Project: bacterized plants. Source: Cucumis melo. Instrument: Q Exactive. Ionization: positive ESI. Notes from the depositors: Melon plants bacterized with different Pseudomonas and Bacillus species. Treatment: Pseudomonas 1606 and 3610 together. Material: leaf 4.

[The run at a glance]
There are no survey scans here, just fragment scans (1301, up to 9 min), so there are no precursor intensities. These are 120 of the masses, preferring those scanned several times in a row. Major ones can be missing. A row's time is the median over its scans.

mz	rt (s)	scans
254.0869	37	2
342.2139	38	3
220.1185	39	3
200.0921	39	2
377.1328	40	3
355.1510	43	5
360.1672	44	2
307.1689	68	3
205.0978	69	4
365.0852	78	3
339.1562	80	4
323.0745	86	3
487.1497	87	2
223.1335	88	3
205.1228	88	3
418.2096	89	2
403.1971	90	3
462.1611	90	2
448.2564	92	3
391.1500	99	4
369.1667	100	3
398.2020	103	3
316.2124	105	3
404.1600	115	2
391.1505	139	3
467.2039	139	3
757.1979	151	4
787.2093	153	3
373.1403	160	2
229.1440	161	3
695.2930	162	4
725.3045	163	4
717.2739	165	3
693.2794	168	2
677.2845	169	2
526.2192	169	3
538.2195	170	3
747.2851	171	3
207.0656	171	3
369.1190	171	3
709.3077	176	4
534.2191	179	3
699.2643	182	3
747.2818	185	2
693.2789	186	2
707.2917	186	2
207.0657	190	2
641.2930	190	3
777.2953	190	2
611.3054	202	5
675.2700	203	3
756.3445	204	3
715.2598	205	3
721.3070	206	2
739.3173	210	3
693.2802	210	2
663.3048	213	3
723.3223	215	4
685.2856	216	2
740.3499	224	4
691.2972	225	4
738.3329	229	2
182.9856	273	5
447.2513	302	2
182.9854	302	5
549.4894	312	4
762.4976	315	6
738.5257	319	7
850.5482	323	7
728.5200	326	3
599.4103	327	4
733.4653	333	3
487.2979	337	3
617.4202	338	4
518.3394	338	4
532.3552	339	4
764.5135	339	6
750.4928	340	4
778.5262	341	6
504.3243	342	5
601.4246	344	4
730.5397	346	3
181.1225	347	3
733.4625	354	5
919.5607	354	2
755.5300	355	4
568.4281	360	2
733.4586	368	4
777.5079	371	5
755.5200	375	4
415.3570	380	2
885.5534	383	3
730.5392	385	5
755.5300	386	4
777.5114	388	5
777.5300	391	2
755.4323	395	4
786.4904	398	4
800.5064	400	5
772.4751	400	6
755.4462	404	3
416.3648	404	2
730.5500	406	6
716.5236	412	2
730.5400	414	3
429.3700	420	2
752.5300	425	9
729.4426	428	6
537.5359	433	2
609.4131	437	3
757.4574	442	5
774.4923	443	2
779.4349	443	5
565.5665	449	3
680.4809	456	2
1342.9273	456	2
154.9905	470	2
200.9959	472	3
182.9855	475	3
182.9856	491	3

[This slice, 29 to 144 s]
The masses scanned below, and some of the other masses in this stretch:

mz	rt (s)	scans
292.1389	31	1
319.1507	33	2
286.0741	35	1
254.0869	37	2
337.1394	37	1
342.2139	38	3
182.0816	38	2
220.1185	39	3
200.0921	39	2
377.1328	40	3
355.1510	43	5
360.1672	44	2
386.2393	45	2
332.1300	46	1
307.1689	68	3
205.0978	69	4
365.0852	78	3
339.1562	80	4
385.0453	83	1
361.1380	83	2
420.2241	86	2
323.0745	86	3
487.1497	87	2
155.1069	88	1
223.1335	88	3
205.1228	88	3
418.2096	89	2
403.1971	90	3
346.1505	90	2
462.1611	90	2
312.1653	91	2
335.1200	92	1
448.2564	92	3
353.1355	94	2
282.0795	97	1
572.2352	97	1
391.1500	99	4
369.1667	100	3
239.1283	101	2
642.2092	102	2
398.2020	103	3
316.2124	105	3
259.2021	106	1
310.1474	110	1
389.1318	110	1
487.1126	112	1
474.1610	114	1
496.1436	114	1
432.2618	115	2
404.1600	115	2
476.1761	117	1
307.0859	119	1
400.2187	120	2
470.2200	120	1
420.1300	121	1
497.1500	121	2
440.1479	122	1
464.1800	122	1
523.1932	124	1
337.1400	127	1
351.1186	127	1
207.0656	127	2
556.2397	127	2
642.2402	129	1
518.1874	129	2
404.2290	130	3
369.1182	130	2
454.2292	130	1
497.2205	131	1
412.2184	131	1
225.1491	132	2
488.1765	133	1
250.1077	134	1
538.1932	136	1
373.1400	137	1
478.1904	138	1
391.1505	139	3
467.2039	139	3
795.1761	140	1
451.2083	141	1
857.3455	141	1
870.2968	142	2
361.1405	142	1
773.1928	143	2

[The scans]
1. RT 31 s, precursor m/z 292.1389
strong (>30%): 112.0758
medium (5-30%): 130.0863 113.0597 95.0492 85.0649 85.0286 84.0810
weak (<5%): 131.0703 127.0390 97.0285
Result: Precursor loses C6H10O5 to 130.0863, C6H12O6 to 112.0758. Ion C12H22NO7+, likely [M+H]+ of C12H21NO7; structure open. (p = 0.73)

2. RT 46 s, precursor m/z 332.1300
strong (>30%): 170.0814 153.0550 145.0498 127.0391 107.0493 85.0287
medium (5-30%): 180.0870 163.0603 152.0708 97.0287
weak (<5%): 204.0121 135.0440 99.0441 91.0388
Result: Fragments with one fitting formula: 170.0814 C8H12NO3+, 153.0550 C8H9O3+, 145.0498 C6H9O4+, 127.0391 C6H7O3+, 85.0287 C4H5O2+.

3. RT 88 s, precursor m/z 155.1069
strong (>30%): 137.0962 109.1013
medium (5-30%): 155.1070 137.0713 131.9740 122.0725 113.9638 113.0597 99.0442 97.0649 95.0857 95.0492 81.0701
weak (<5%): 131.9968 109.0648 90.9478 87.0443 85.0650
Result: Ion C9H15O2+, likely [M+H]+ of C9H14O2; structure open. (p = 0.93).
Structure candidates for C9H14O2 [M+H]+, most likely first: 0.43 2-nonen-4-olide, CCCCCC1C=CC(=O)O1; 0.05 2-butan-2-yl-2,3-dihydropyran-6-one, CCC(C)C1CC=CC(=O)O1; 0.03 2-butyl-3-methyl-2H-furan-5-one, CCCCC1OC(=O)C=C1C; 0.49 none of these

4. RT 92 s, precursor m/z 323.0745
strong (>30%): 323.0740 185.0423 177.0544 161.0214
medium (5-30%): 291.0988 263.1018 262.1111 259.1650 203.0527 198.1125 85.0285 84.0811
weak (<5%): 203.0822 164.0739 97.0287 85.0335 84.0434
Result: Precursor loses C6H10O5 to 161.0214. Fragments with one fitting formula: 97.0287 C5H5O2+, 85.0285 C4H5O2+, 84.0811 C5H10N+.

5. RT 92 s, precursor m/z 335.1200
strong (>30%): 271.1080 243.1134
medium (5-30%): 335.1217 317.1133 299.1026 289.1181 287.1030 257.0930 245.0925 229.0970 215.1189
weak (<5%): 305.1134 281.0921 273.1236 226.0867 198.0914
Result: Ranked ion formulas (unconfirmed): C17H17F2N2O3+, score 0.11.

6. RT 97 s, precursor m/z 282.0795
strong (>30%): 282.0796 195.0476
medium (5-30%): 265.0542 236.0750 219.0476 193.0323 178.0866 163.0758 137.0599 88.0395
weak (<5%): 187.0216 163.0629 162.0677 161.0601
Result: Best ion formula, uncertain: C13H16NO4S+. (p = 0.74)

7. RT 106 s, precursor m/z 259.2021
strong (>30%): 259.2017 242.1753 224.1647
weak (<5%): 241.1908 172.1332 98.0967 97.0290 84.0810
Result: Ion formula C13H27N2O3+; adduct and structure open. (p = 0.99).
Structure candidates for C13H26N2O3 [M+H]+, most likely first: 0.09 NCCCCNC(=O)CCCCCCCC(=O)O (in silico); 0.05 9,13-diamino-8-oxotridecanoic acid, NCCCCC(N)C(=O)CCCCCCC(=O)O; 0.86 none of these

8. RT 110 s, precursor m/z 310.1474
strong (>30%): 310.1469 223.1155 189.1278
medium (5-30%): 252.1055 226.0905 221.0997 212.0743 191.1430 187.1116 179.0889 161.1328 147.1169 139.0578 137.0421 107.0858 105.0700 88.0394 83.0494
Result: Ion formula C16H24NO3S+; adduct and structure open. (p = 0.97)

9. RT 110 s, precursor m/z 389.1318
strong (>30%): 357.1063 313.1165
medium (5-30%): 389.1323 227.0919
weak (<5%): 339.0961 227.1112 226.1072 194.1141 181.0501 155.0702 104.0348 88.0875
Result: Ion C17H22N2NaO7+, likely [M+Na]+ of C17H22N2O7; structure open. This ion alone may not settle the call. (p = 0.91)

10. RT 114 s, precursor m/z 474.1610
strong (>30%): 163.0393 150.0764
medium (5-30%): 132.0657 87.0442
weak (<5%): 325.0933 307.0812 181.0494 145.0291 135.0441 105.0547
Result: Ion formula C20H28NO12+; adduct and structure open. (p = 1.00)

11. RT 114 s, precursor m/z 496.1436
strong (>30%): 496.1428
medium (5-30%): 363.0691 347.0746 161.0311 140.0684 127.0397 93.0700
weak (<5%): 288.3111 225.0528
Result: Ion formula C20H27NNaO12+; adduct and structure open. This ion alone may not settle the call. (p = 0.98)

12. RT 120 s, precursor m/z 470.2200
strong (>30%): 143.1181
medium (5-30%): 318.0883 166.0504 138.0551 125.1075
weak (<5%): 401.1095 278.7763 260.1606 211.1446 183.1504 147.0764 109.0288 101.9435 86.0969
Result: Fragments with one fitting formula: 143.1181 C7H15N2O+, 138.0551 C7H8NO2+, 125.1075 C7H13N2+. Ranked ion formulas (unconfirmed): C27H28N5O3+, score 0.13.

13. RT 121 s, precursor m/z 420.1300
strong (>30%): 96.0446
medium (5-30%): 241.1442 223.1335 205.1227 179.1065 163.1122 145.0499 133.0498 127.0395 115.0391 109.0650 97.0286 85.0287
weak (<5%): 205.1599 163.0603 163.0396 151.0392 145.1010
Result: The ion is best explained as C20H22NO9+.

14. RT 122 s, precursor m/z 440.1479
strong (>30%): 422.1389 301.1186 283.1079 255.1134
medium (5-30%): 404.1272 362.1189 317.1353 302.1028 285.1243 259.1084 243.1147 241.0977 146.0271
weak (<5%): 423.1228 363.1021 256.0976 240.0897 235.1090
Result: Ion C19H26N3O7S+, likely [M+H]+ of C19H25N3O7S; structure open. (p = 0.97)

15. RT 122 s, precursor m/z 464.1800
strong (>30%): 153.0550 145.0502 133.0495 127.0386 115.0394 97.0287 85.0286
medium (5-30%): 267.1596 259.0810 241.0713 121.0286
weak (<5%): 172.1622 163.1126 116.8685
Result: Fragments with one fitting formula: 153.0550 C8H9O3+, 115.0394 C5H7O3+, 97.0287 C5H5O2+, 85.0286 C4H5O2+. Ranked ion formulas (unconfirmed): C23H27N3NaO6+, score 0.34.

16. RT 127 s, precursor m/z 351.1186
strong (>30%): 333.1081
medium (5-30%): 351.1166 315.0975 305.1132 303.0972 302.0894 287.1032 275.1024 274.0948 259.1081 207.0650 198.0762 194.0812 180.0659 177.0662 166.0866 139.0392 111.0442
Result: Ion formula C16H19N2O7+; adduct and structure open. (p = 0.99)

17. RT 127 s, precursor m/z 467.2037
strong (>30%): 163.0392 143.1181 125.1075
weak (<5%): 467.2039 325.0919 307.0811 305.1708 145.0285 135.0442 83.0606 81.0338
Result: Best ion formula, uncertain: C22H31N2O9+. (p = 0.68)

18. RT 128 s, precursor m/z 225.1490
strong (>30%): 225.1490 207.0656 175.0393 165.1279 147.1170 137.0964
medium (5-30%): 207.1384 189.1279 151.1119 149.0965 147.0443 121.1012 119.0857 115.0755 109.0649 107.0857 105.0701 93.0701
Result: Precursor loses H2O to 207.1384, 2 H2O to 189.1279, C2H4O2 to 165.1279. Ion C13H21O3+, likely [M+H]+ of C13H20O3; structure open. (p = 0.93)

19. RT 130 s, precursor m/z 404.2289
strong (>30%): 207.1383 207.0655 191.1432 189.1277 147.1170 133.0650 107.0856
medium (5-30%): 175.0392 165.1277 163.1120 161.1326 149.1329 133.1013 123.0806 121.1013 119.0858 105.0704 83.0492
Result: Ion C19H34NO8+, likely [M+NH4]+ of C19H30O8; structure open. (p = 0.81)

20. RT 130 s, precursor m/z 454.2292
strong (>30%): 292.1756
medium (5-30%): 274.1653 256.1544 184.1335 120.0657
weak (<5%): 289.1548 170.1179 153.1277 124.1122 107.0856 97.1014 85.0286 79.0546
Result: Level 3: related to the [M+H]+ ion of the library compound, COc1ccc(NCC(O)C(O)C(OC2OC(CO)C(O)C(O)C2O)C(O)CO)cc1, with +H4 (+4.0313 Da). So [M+H]+ of C19H35NO11. The formula is firmer than the structure.

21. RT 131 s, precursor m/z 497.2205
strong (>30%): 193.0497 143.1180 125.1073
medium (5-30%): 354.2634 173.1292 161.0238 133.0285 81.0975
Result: Fragments with one fitting formula: 173.1292 C8H17N2O2+, 143.1180 C7H15N2O+, 125.1073 C7H13N2+.

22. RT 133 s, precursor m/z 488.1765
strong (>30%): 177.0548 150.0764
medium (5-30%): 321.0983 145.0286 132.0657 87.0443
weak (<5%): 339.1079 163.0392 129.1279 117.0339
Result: The ion is best explained as C21H30NO12+.

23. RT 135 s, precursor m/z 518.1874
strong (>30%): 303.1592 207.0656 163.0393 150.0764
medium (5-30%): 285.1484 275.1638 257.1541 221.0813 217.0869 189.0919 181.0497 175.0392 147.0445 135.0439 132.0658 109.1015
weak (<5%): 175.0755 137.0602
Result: Ion formula C22H32NO13+; adduct and structure open. (p = 0.93)

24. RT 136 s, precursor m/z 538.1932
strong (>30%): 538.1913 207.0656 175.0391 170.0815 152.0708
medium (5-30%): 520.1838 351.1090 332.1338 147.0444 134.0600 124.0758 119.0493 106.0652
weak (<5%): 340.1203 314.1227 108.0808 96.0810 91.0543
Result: Ion formula C25H32NO12+; adduct and structure open. (p = 0.99)

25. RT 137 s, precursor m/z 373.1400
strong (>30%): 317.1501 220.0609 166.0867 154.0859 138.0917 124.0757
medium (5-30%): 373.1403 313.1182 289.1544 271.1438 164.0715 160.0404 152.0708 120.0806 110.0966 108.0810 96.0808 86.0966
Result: Likely metal adduct ion. (p = 0.62)

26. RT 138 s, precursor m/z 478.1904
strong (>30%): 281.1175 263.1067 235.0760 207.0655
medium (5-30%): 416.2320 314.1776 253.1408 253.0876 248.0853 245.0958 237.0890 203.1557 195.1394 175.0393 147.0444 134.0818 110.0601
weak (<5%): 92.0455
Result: Fragments with one fitting formula: 134.0818 C5H12NO3+, 110.0601 C6H8NO+.

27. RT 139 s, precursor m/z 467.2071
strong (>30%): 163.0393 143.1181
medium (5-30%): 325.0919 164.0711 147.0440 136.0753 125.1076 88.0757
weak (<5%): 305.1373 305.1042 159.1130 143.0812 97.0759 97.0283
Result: Fragments with one fitting formula: 143.1181 C7H15N2O+, 125.1076 C7H13N2+, 88.0757 C4H10NO+.

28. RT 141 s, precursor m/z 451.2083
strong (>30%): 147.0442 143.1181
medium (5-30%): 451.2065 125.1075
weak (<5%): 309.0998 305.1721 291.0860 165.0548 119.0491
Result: Ion C22H31N2O8+, likely [M+H]+ of C22H30N2O8; structure open. (p = 0.88)

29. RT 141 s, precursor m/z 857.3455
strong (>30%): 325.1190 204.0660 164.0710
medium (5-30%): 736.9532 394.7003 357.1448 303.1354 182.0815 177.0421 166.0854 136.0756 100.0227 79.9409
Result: Ion C41H53N4O16+, likely [M+H]+ of C41H52N4O16; structure open. (p = 0.78)

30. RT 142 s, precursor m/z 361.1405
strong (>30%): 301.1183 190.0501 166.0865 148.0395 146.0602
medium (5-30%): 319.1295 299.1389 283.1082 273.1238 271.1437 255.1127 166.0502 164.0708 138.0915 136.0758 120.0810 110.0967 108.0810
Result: Ion C18H21N2O6+, likely [M+H]+ of C18H20N2O6; structure open. (p = 0.96)

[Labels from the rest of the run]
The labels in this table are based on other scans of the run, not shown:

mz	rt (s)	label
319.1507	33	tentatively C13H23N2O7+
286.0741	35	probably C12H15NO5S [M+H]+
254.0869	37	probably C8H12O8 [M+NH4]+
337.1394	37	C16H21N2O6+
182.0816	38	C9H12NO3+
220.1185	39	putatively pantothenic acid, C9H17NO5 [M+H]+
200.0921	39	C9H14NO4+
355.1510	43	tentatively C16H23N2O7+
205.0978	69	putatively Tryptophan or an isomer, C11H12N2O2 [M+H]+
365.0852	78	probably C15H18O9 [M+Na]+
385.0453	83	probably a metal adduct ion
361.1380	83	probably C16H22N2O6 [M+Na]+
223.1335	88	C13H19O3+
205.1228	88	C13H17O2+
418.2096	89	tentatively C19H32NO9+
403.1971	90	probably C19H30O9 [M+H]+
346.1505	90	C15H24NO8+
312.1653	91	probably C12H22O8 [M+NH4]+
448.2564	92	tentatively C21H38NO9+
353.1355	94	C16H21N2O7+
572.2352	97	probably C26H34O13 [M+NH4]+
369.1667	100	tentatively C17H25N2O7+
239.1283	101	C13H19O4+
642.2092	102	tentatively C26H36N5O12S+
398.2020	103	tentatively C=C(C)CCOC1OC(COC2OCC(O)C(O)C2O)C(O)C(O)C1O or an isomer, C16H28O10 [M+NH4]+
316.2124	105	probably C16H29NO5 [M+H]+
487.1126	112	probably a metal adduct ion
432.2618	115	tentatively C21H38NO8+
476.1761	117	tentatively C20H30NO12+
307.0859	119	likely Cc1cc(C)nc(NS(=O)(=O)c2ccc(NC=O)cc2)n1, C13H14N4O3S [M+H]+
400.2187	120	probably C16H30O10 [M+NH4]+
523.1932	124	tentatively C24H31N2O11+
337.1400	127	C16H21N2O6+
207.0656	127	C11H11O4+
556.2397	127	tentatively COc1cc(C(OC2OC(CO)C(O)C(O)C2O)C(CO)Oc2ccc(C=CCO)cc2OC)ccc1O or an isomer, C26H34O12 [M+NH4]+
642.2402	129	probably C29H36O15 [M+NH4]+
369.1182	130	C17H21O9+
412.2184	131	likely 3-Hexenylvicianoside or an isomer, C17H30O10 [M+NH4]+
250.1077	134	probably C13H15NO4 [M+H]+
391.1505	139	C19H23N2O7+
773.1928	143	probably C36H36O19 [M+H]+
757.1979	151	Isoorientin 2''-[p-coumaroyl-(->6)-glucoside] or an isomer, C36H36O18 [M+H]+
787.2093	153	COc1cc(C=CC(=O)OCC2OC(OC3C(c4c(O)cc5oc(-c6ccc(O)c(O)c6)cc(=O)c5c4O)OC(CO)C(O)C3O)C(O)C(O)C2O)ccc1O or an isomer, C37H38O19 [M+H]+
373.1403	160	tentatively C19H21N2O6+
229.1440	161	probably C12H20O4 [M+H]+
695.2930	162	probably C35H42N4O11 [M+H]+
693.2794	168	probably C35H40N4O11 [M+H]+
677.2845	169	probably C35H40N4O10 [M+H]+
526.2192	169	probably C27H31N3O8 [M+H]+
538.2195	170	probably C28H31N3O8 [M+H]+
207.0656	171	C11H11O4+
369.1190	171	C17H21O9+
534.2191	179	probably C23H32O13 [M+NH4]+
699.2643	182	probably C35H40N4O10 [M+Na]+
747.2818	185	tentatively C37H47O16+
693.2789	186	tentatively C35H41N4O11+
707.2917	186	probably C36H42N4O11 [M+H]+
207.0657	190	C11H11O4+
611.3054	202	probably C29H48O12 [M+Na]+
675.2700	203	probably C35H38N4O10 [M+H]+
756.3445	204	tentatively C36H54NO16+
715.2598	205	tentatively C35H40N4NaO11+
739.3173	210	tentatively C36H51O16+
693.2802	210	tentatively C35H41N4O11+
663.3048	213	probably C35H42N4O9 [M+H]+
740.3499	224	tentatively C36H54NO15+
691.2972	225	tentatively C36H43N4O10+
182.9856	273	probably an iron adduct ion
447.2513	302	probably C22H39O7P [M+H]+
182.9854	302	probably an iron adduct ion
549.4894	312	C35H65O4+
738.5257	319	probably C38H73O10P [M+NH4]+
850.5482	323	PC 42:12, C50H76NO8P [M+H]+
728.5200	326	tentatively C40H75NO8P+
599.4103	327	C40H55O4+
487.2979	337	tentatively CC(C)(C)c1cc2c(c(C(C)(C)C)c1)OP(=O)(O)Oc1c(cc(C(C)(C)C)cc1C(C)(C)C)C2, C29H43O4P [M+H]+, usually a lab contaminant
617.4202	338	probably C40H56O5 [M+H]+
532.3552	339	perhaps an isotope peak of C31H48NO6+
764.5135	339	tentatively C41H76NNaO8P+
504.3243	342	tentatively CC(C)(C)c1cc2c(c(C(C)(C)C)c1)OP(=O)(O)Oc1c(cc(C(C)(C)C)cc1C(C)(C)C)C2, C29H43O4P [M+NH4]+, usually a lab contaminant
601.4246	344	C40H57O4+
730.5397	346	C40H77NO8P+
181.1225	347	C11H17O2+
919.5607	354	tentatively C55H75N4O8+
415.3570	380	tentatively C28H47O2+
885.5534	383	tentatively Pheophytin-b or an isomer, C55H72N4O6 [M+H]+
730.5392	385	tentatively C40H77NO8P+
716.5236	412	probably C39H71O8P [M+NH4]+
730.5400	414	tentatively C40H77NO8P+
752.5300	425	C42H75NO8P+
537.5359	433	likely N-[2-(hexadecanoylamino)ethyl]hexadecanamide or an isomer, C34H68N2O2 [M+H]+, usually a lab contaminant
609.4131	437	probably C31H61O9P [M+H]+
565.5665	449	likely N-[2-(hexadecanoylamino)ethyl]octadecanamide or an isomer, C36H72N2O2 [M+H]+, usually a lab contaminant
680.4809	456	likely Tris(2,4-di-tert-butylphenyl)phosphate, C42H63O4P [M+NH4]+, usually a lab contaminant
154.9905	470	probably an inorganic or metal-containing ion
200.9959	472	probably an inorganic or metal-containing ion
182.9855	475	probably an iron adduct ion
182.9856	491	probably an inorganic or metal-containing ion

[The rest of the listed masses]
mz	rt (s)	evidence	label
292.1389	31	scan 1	probably C12H21NO7 [M+H]+
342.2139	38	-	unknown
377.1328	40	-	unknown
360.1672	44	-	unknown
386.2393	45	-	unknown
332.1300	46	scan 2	unknown
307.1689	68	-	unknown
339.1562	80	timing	probably [M+H]+ of the molecule that gives 361.1380 (C16H22N2O6)
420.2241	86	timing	probably [M+NH4]+ of the molecule that gives 403.1971 (C19H30O9)
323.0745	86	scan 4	unknown
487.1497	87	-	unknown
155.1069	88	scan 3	probably C9H14O2 [M+H]+
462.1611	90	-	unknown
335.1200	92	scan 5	unknown
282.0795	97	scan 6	tentatively C13H16NO4S+
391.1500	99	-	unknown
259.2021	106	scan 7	C13H27N2O3+
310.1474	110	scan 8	C16H24NO3S+
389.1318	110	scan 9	probably C17H22N2O7 [M+Na]+
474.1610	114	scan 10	C20H28NO12+
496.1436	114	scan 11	probably C20H27NNaO12+
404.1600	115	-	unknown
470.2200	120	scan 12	unknown
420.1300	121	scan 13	C20H22NO9+
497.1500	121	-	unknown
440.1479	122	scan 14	probably C19H25N3O7S [M+H]+
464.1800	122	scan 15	unknown
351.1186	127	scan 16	C16H19N2O7+
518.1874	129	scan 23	C22H32NO13+
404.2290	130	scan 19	probably C19H30O8 [M+NH4]+
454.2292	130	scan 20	probably C19H35NO11 [M+H]+
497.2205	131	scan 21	unknown
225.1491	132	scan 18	probably C13H20O3 [M+H]+
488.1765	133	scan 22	C21H30NO12+
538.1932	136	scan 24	C25H32NO12+
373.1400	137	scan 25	probably a metal adduct ion
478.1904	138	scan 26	unknown
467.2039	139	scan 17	tentatively C22H31N2O9+
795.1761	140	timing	probably [M+Na]+ of the molecule that gives 773.1928 (C36H36O19)
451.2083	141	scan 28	probably C22H30N2O8 [M+H]+
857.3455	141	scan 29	probably C41H52N4O16 [M+H]+
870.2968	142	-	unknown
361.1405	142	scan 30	probably C18H20N2O6 [M+H]+
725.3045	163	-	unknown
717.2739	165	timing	probably [M+Na]+ of the molecule that gives 695.2930 (C35H42N4O11)
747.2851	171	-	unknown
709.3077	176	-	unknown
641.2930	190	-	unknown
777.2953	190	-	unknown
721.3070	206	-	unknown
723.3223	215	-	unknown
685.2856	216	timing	probably [M+Na]+ of the molecule that gives 663.3048 (C35H42N4O9)
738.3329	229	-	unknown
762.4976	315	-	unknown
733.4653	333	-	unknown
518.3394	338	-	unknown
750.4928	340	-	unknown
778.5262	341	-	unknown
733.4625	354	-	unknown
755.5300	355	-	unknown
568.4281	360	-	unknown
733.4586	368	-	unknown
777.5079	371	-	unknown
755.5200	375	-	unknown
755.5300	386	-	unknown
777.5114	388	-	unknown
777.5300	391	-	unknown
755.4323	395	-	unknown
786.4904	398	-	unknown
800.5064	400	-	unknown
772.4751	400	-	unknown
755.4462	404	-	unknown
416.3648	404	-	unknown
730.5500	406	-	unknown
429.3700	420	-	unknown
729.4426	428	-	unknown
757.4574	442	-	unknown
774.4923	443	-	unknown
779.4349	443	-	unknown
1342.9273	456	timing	probably [2M+NH4]+ of the molecule that gives 680.4809 (likely Tris(2,4-di-tert-butylphenyl)phosphate), usually a lab contaminant

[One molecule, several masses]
- At 83 s, 2 masses probably come from one molecule, C16H22N2O6: 361.1380 [M+Na]+ and 339.1562 [M+H]+.
- At 90 s, 2 masses probably come from one molecule, C19H30O9: 403.1971 [M+H]+ and 420.2241 [M+NH4]+.
- At 143 s, 2 masses probably come from one molecule, C36H36O19: 773.1928 [M+H]+ and 795.1761 [M+Na]+.
- At 162 s, 2 masses probably come from one molecule, C35H42N4O11: 695.2930 [M+H]+ and 717.2739 [M+Na]+.
- At 213 s, 2 masses probably come from one molecule, C35H42N4O9: 663.3048 [M+H]+ and 685.2856 [M+Na]+.
- At 456 s, 2 masses probably come from one molecule, likely Tris(2,4-di-tert-butylphenyl)phosphate (C42H63O4P), usually a lab contaminant: 680.4809 [M+NH4]+ and 1342.9273 [2M+NH4]+.